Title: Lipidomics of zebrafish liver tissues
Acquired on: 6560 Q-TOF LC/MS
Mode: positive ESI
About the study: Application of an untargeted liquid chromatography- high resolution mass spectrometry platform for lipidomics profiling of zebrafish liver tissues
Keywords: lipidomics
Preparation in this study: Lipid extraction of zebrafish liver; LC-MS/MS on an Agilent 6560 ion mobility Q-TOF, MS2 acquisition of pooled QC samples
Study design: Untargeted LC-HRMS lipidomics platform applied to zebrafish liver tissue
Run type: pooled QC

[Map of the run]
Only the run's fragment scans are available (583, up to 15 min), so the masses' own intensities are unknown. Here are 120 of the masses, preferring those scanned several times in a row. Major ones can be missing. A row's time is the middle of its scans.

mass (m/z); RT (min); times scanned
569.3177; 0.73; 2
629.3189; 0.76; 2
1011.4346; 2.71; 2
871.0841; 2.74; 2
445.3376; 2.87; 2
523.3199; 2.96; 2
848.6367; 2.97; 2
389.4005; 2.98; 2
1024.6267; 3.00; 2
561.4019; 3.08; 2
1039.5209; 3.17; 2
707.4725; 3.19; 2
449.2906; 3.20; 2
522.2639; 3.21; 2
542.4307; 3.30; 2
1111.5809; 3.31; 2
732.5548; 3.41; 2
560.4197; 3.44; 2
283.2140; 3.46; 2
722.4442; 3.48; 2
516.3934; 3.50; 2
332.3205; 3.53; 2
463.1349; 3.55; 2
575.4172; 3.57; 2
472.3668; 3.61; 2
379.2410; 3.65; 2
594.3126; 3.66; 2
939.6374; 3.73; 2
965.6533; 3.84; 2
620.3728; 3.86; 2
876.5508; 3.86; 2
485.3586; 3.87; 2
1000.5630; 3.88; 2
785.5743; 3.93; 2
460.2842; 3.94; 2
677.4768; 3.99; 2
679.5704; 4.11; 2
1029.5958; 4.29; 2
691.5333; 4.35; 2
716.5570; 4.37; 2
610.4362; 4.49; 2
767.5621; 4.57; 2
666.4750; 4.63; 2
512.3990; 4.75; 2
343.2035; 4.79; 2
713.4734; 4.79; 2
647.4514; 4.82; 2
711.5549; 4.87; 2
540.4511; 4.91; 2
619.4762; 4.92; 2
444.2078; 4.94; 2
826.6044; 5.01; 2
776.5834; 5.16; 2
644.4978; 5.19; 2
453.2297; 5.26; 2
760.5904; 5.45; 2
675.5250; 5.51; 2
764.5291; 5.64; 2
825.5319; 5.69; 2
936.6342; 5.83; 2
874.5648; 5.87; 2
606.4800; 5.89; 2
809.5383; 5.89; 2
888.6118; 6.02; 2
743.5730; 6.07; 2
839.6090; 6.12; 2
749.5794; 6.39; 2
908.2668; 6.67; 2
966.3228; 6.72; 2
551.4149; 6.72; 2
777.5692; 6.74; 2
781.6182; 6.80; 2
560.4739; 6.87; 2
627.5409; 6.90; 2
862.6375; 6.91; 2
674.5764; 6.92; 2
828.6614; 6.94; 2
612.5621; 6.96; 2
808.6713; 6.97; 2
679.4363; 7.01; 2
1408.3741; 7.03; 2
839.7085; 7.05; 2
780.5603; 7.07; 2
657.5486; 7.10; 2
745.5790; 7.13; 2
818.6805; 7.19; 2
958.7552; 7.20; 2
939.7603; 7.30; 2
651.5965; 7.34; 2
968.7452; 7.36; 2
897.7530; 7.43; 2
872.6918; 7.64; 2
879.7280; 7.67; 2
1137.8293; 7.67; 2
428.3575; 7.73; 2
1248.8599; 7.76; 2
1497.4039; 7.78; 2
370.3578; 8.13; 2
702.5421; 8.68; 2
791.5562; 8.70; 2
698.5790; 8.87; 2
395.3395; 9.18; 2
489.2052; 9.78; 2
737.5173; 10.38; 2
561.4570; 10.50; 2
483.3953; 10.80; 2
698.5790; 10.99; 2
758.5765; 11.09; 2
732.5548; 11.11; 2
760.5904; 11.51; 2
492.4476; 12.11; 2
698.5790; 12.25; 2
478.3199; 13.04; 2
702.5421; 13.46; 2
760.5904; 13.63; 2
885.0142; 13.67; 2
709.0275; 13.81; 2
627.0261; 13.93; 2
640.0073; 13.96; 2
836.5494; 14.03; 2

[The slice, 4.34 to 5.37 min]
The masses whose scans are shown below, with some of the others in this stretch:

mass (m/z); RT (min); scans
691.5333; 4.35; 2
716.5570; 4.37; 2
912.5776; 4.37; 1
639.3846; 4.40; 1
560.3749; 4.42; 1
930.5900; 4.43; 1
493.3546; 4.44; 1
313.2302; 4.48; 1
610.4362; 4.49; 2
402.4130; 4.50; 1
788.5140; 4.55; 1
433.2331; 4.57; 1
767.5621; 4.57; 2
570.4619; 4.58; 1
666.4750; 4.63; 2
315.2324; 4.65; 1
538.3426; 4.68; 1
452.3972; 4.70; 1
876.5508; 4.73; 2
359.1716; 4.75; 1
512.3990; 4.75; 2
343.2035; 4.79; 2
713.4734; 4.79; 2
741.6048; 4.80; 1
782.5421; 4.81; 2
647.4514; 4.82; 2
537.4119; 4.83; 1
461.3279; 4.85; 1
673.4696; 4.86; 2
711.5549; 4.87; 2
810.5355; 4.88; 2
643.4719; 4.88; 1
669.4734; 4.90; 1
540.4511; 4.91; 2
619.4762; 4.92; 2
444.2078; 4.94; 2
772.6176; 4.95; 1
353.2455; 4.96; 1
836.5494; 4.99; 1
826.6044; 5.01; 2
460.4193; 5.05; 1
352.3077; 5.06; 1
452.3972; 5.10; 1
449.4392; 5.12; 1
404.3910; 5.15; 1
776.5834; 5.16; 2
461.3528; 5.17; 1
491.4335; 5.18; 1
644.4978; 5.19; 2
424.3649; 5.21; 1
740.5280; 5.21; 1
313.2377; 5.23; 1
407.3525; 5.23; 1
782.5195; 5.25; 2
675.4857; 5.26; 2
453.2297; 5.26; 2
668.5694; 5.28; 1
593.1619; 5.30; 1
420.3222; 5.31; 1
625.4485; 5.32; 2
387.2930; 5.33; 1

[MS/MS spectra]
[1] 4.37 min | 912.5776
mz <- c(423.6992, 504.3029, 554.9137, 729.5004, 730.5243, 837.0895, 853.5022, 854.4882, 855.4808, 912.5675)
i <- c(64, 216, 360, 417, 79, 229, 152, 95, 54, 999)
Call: Ion formula probably C50H84NNaO10P+.
Peak assignments: m/z 912.5675 C50H84NNaO10P+ precursor; m/z 854.4882 C46H74NNaO10P+ loss of C4H10; m/z 853.5022 C47H75NaO10P+ loss of C3H9N
Structure candidates for C50H84NO10P [M+Na]+, most likely first: CCCCCC(=O)C=CC=CCC=CCC=CCCCC(=O)OCC(COP(=O)([O-])OCC[N+](C)(C)C)OC(=O)CCCCCCCCCCc1oc(CCCCC)c(C)c1C 0.10; CCCCCc1oc(CCCCCCCCCCC(=O)OCC(COP(=O)([O-])OCC[N+](C)(C)C)OC(=O)CCCC=CCC=CCC=CCC=CC=CC(O)CC)c(C)c1C 0.05; CCC=CCC=CCC(O)C=CC=CCC=CCCCC(=O)OCC(COP(=O)([O-])OCC[N+](C)(C)C)OC(=O)CCCCCCCCCCc1oc(CCCCC)c(C)c1C 0.03; none of these 0.82

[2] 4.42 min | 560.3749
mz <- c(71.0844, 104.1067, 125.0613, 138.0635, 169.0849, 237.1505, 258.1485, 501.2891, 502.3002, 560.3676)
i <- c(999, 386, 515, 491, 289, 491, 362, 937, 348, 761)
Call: Tentatively the lipid LPC 19:0 (C27H56NO7P, [M+Na]+).
Peak assignments: m/z 560.3676 C27H56NNaO7P+ precursor; m/z 258.1485 C16H20NO2+; m/z 237.1505 C17H19N+•; m/z 169.0849 C9H13O3+; m/z 104.1067 C5H14NO+; m/z 71.0844 C5H11+

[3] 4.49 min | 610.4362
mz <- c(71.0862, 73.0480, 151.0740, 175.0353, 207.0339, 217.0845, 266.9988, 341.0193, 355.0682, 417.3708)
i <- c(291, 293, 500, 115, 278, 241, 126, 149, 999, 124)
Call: Ion formula probably C34H60NO8+. This scan alone may not settle the call. Some main peaks are unassigned, so the spectrum may be mixed.

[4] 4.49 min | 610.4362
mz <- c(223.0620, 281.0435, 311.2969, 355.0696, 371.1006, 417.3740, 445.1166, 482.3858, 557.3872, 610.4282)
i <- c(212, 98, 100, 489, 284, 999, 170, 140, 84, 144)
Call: Ion formula probably C34H60NO8+. This scan alone may not settle the call.
Peak assignments: m/z 610.4282 C34H60NO8+ precursor; m/z 482.3858 C28H52NO5+ loss of C6H8O3; m/z 417.3740 C28H49O2+ loss of C6H11NO6; m/z 223.0620 C14H9NO2+•

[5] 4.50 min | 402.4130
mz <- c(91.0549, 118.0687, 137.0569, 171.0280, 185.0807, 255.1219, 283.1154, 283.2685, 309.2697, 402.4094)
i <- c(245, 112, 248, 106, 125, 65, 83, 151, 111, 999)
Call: Ion formula probably C28H52N+. This scan alone may not settle the call.

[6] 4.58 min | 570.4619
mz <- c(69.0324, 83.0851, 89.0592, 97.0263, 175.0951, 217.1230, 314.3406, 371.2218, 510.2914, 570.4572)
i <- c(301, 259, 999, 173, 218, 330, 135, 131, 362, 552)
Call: Low-mass fragments fit 89.0592 C4H9O2+, 83.0851 C6H11+. Possible markers: 89.0592 (polyethylene glycol unit).

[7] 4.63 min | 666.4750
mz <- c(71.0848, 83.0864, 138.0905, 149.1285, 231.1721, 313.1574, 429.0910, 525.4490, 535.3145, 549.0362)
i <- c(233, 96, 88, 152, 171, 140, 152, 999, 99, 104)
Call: Ion formula probably C34H69NO9P+.
Peak assignments: m/z 525.4490 C32H61O5+ loss of C2H8NO4P; m/z 138.0905 C8H12NO+; m/z 83.0864 C6H11+; m/z 71.0848 C5H11+

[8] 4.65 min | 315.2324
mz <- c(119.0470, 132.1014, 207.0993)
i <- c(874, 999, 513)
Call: Ion formula probably C19H32NaO2+. Another ion of the same compound would help confirm this.

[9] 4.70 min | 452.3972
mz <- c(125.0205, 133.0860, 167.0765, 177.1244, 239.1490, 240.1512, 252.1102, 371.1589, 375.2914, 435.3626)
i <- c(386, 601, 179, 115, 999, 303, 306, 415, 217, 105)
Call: Ion formula probably C24H54NO6+.

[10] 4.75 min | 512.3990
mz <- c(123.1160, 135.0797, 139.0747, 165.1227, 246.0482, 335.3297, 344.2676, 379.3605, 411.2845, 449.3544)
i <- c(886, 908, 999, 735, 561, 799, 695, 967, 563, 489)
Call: Low-mass fragments fit 165.1227 C6H17N2O3+, 123.1160 C9H15+.

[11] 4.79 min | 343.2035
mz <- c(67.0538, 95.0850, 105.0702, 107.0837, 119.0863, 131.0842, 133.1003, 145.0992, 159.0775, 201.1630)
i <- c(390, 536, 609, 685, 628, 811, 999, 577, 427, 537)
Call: Low-mass fragments fit 133.1003 C10H13+, 119.0863 C9H11+, 105.0702 C8H9+, 95.0850 C7H11+, 67.0538 C5H7+.

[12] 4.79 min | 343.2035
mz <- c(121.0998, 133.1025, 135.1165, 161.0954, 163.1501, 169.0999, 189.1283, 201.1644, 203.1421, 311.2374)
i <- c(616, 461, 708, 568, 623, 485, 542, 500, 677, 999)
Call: Low-mass fragments fit 135.1165 C10H15+.

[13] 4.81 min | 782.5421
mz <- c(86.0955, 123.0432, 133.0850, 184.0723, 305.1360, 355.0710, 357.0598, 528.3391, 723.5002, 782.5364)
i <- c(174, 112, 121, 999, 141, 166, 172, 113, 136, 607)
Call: Ion formula probably C43H77NO9P+.
Peak assignments: m/z 782.5364 C43H77NO9P+ precursor; m/z 355.0710 C19H16O5P+; m/z 184.0723 C5H15NO4P+; m/z 123.0432 C7H7O2+; m/z 86.0955 C5H12N+

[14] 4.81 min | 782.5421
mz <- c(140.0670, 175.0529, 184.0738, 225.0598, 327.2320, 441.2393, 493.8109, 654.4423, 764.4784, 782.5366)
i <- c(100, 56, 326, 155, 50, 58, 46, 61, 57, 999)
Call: Ion formula probably C43H77NO9P+.
Peak assignments: m/z 782.5366 C43H77NO9P+ precursor; m/z 654.4423 C40H63O5P+•; m/z 441.2393 C23H38O6P+; m/z 327.2320 C22H31O2+; m/z 184.0738 C5H15NO4P+

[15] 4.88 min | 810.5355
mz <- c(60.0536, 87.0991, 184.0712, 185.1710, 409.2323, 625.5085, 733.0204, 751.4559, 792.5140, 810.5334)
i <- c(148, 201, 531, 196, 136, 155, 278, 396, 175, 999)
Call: Ion formula probably C44H77NO10P+.

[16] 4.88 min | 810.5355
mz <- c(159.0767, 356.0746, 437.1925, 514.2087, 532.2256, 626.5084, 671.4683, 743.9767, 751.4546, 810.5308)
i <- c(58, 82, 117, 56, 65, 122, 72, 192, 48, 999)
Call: Ion formula probably C44H77NO10P+. This scan alone may not settle the call.

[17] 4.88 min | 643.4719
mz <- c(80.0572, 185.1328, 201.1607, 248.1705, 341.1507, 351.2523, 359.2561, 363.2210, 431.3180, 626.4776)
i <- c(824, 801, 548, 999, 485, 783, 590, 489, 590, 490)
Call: Unassigned.

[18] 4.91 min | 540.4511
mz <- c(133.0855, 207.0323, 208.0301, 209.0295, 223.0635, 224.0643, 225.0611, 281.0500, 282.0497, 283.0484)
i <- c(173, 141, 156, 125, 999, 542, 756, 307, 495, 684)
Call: Reads as siloxane background ion.

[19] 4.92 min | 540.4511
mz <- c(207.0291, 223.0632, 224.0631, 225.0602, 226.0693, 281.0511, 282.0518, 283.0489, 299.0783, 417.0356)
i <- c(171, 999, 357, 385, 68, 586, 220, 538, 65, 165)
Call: Reads as siloxane background ion.

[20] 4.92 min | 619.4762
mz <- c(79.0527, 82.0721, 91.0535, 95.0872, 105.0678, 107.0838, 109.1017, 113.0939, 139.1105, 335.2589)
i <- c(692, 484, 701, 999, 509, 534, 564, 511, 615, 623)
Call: Low-mass fragments fit 109.1017 C8H13+, 91.0535 C7H7+. Possible markers: 91.0535 (benzyl or tropylium).

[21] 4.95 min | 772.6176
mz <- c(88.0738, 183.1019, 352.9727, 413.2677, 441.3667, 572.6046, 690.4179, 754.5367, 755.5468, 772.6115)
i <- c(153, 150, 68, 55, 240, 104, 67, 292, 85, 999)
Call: Ion formula probably C40H86NO12+. This scan alone may not settle the call.

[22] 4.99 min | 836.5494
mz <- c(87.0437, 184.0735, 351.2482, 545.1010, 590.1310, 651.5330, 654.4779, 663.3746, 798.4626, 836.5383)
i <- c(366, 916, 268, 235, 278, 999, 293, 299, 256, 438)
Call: Fragments are those of a phosphatidylserine. Mass fits PS 40:6, C46H78NO10P, as [M+H]+.
Peak assignments: m/z 836.5383 C46H79NO10P+ precursor; m/z 87.0437 C4H7O2+

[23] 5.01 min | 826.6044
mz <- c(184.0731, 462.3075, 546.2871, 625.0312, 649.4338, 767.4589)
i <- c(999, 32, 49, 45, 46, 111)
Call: Ion C46H85NO9P+, likely [M+H]+ of C46H84NO9P; structure open.
Peak assignments: m/z 184.0731 C5H15NO4P+

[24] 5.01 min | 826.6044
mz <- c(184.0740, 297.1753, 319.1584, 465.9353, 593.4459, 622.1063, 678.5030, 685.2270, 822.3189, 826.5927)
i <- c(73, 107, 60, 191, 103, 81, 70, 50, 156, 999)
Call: Ion formula probably C46H85NO9P+. This scan alone may not settle the call.

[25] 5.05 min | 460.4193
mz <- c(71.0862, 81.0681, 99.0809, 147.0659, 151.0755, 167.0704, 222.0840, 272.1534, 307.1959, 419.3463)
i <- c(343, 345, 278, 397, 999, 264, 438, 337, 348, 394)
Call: Ion formula probably C30H54NO2+. Some main peaks are unassigned, so the spectrum may be mixed.

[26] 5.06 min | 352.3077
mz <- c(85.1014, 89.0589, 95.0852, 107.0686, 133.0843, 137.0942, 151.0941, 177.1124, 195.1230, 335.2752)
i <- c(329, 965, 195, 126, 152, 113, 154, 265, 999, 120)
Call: Ion C18H42NO5+, likely [M+NH4]+ of C18H38O5; structure open.
Peak assignments: m/z 195.1230 C8H19O5+ loss of C10H23N; m/z 95.0852 C7H11+; m/z 85.1014 C6H13+
Structure candidates for C18H38O5 [M+NH4]+, most likely first: 2-[2-[2-(2-decoxyethoxy)ethoxy]ethoxy]ethanol, CCCCCCCCCCOCCOCCOCCOCCO 0.20; 2-[2-[2-[2-(8-methylnonoxy)ethoxy]ethoxy]ethoxy]ethanol, CC(C)CCCCCCCOCCOCCOCCOCCO 0.05; none of these 0.75

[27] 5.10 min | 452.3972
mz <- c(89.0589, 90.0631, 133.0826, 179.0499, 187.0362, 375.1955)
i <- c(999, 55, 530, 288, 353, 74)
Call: Ion formula probably C24H54NO6+.

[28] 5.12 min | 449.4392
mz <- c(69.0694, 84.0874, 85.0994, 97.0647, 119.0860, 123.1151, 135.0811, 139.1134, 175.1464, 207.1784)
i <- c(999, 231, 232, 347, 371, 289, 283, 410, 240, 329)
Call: Ion formula probably C30H57O2+. Some main peaks are unassigned, so the spectrum may be mixed.

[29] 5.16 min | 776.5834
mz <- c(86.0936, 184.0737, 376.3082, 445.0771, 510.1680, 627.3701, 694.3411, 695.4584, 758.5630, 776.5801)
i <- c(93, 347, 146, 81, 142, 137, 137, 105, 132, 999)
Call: Ion formula probably C42H83NO9P+.

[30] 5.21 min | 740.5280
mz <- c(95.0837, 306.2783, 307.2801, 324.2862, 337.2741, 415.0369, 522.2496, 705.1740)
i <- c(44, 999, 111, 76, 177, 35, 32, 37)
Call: Likely LNAPE 18:2/N-18:2, CCCCCC=CCC=CCCCCCCCC(=O)NCCOP(=O)(O)OCC(O)COC(=O)CCCCCCCC=CCC=CCCCCC or a close isomer (C41H74NO8P, [M+H]+). Likely class: Glycerophospholipids.
Peak assignments: m/z 337.2741 C21H37O3+; m/z 306.2783 C20H36NO+

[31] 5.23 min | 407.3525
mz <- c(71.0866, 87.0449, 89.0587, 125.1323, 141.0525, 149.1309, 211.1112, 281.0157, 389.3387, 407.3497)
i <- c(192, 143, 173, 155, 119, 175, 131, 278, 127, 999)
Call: Losses from the precursor: H2O to 389.3387. Low-mass fragments fit 125.1323 C9H17+, 89.0587 C4H9O2+, 87.0449 C4H7O2+. Possible markers: 89.0587 (polyethylene glycol unit).

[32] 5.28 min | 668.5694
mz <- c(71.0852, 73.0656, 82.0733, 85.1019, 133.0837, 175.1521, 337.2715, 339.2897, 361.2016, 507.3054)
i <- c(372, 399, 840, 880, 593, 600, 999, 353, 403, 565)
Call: Low-mass fragments fit 85.1019 C6H13+, 73.0656 C4H9O+, 71.0852 C5H11+.

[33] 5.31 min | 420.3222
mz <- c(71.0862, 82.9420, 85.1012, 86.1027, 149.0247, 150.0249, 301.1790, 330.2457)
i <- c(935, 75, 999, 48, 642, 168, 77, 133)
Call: [M+H]+ of C26H42O4; a weak lead is Diisononyl phthalate, CC(C)CCCCCCOC(=O)c1ccccc1C(=O)OCCCCCCC(C)C or something close to it. What was isolated is the M+1 isotope of that ion.

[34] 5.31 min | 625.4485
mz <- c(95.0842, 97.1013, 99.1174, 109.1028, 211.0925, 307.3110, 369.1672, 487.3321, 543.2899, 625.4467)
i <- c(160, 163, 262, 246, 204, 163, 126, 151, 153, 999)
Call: Low-mass fragments fit 99.1174 C7H15+, 97.1013 C7H13+.

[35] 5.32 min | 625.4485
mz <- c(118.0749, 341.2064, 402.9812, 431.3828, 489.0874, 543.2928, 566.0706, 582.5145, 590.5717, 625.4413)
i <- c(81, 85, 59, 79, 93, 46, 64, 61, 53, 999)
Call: Ion formula probably C37H62NaO6+. Another ion of the same compound would help confirm this.

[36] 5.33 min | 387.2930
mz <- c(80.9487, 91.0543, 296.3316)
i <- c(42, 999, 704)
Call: Ion formula probably C25H39O3+. This scan alone may not settle the call.
Peak assignments: m/z 91.0543 C7H7+

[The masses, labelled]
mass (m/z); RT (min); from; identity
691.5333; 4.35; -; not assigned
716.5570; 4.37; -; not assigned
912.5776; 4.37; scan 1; tentatively C50H84NNaO10P+
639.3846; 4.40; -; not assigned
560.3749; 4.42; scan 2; tentatively LPC 19:0, C27H56NO7P [M+Na]+
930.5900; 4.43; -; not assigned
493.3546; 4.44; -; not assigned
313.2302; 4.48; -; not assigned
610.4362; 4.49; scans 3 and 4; tentatively C34H60NO8+ (the spectrum may be mixed)
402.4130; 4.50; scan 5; tentatively C28H52N+
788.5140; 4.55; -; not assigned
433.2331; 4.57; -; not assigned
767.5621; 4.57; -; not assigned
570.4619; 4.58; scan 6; not assigned
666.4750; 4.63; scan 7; tentatively C34H69NO9P+
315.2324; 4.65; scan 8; tentatively C19H32NaO2+
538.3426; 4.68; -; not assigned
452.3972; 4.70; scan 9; tentatively C24H54NO6+
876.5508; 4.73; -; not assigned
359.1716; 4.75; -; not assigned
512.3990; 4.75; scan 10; not assigned
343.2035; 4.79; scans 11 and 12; not assigned
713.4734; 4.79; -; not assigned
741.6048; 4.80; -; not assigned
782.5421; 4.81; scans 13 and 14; tentatively C43H77NO9P+
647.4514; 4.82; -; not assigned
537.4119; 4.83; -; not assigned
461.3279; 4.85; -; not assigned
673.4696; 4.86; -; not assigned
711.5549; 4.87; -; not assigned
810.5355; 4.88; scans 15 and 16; tentatively C44H77NO10P+
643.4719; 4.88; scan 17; not assigned
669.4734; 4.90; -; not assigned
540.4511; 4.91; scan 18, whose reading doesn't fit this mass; not assigned
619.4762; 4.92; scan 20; not assigned
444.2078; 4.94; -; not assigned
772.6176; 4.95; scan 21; tentatively C40H86NO12+
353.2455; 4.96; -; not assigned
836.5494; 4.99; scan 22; PS 40:6, C46H78NO10P [M+H]+
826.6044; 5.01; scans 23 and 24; probably C46H84NO9P [M+H]+
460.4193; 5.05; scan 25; tentatively C30H54NO2+ (the spectrum may be mixed)
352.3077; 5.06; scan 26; probably C18H38O5 [M+NH4]+
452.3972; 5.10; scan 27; tentatively C24H54NO6+
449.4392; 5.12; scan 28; tentatively C30H57O2+ (the spectrum may be mixed)
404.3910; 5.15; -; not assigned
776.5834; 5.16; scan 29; tentatively C42H83NO9P+
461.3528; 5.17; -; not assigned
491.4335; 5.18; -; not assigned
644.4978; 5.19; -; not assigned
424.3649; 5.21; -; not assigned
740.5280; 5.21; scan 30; likely LNAPE 18:2/N-18:2 or an isomer, C41H74NO8P [M+H]+
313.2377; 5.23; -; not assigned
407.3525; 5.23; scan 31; not assigned
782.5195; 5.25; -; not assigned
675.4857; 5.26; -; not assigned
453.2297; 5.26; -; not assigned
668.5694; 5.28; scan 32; not assigned
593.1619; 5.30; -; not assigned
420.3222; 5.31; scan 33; perhaps an isotope peak of C26H43O4+
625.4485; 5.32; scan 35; tentatively C37H62NaO6+
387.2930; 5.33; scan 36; tentatively C25H39O3+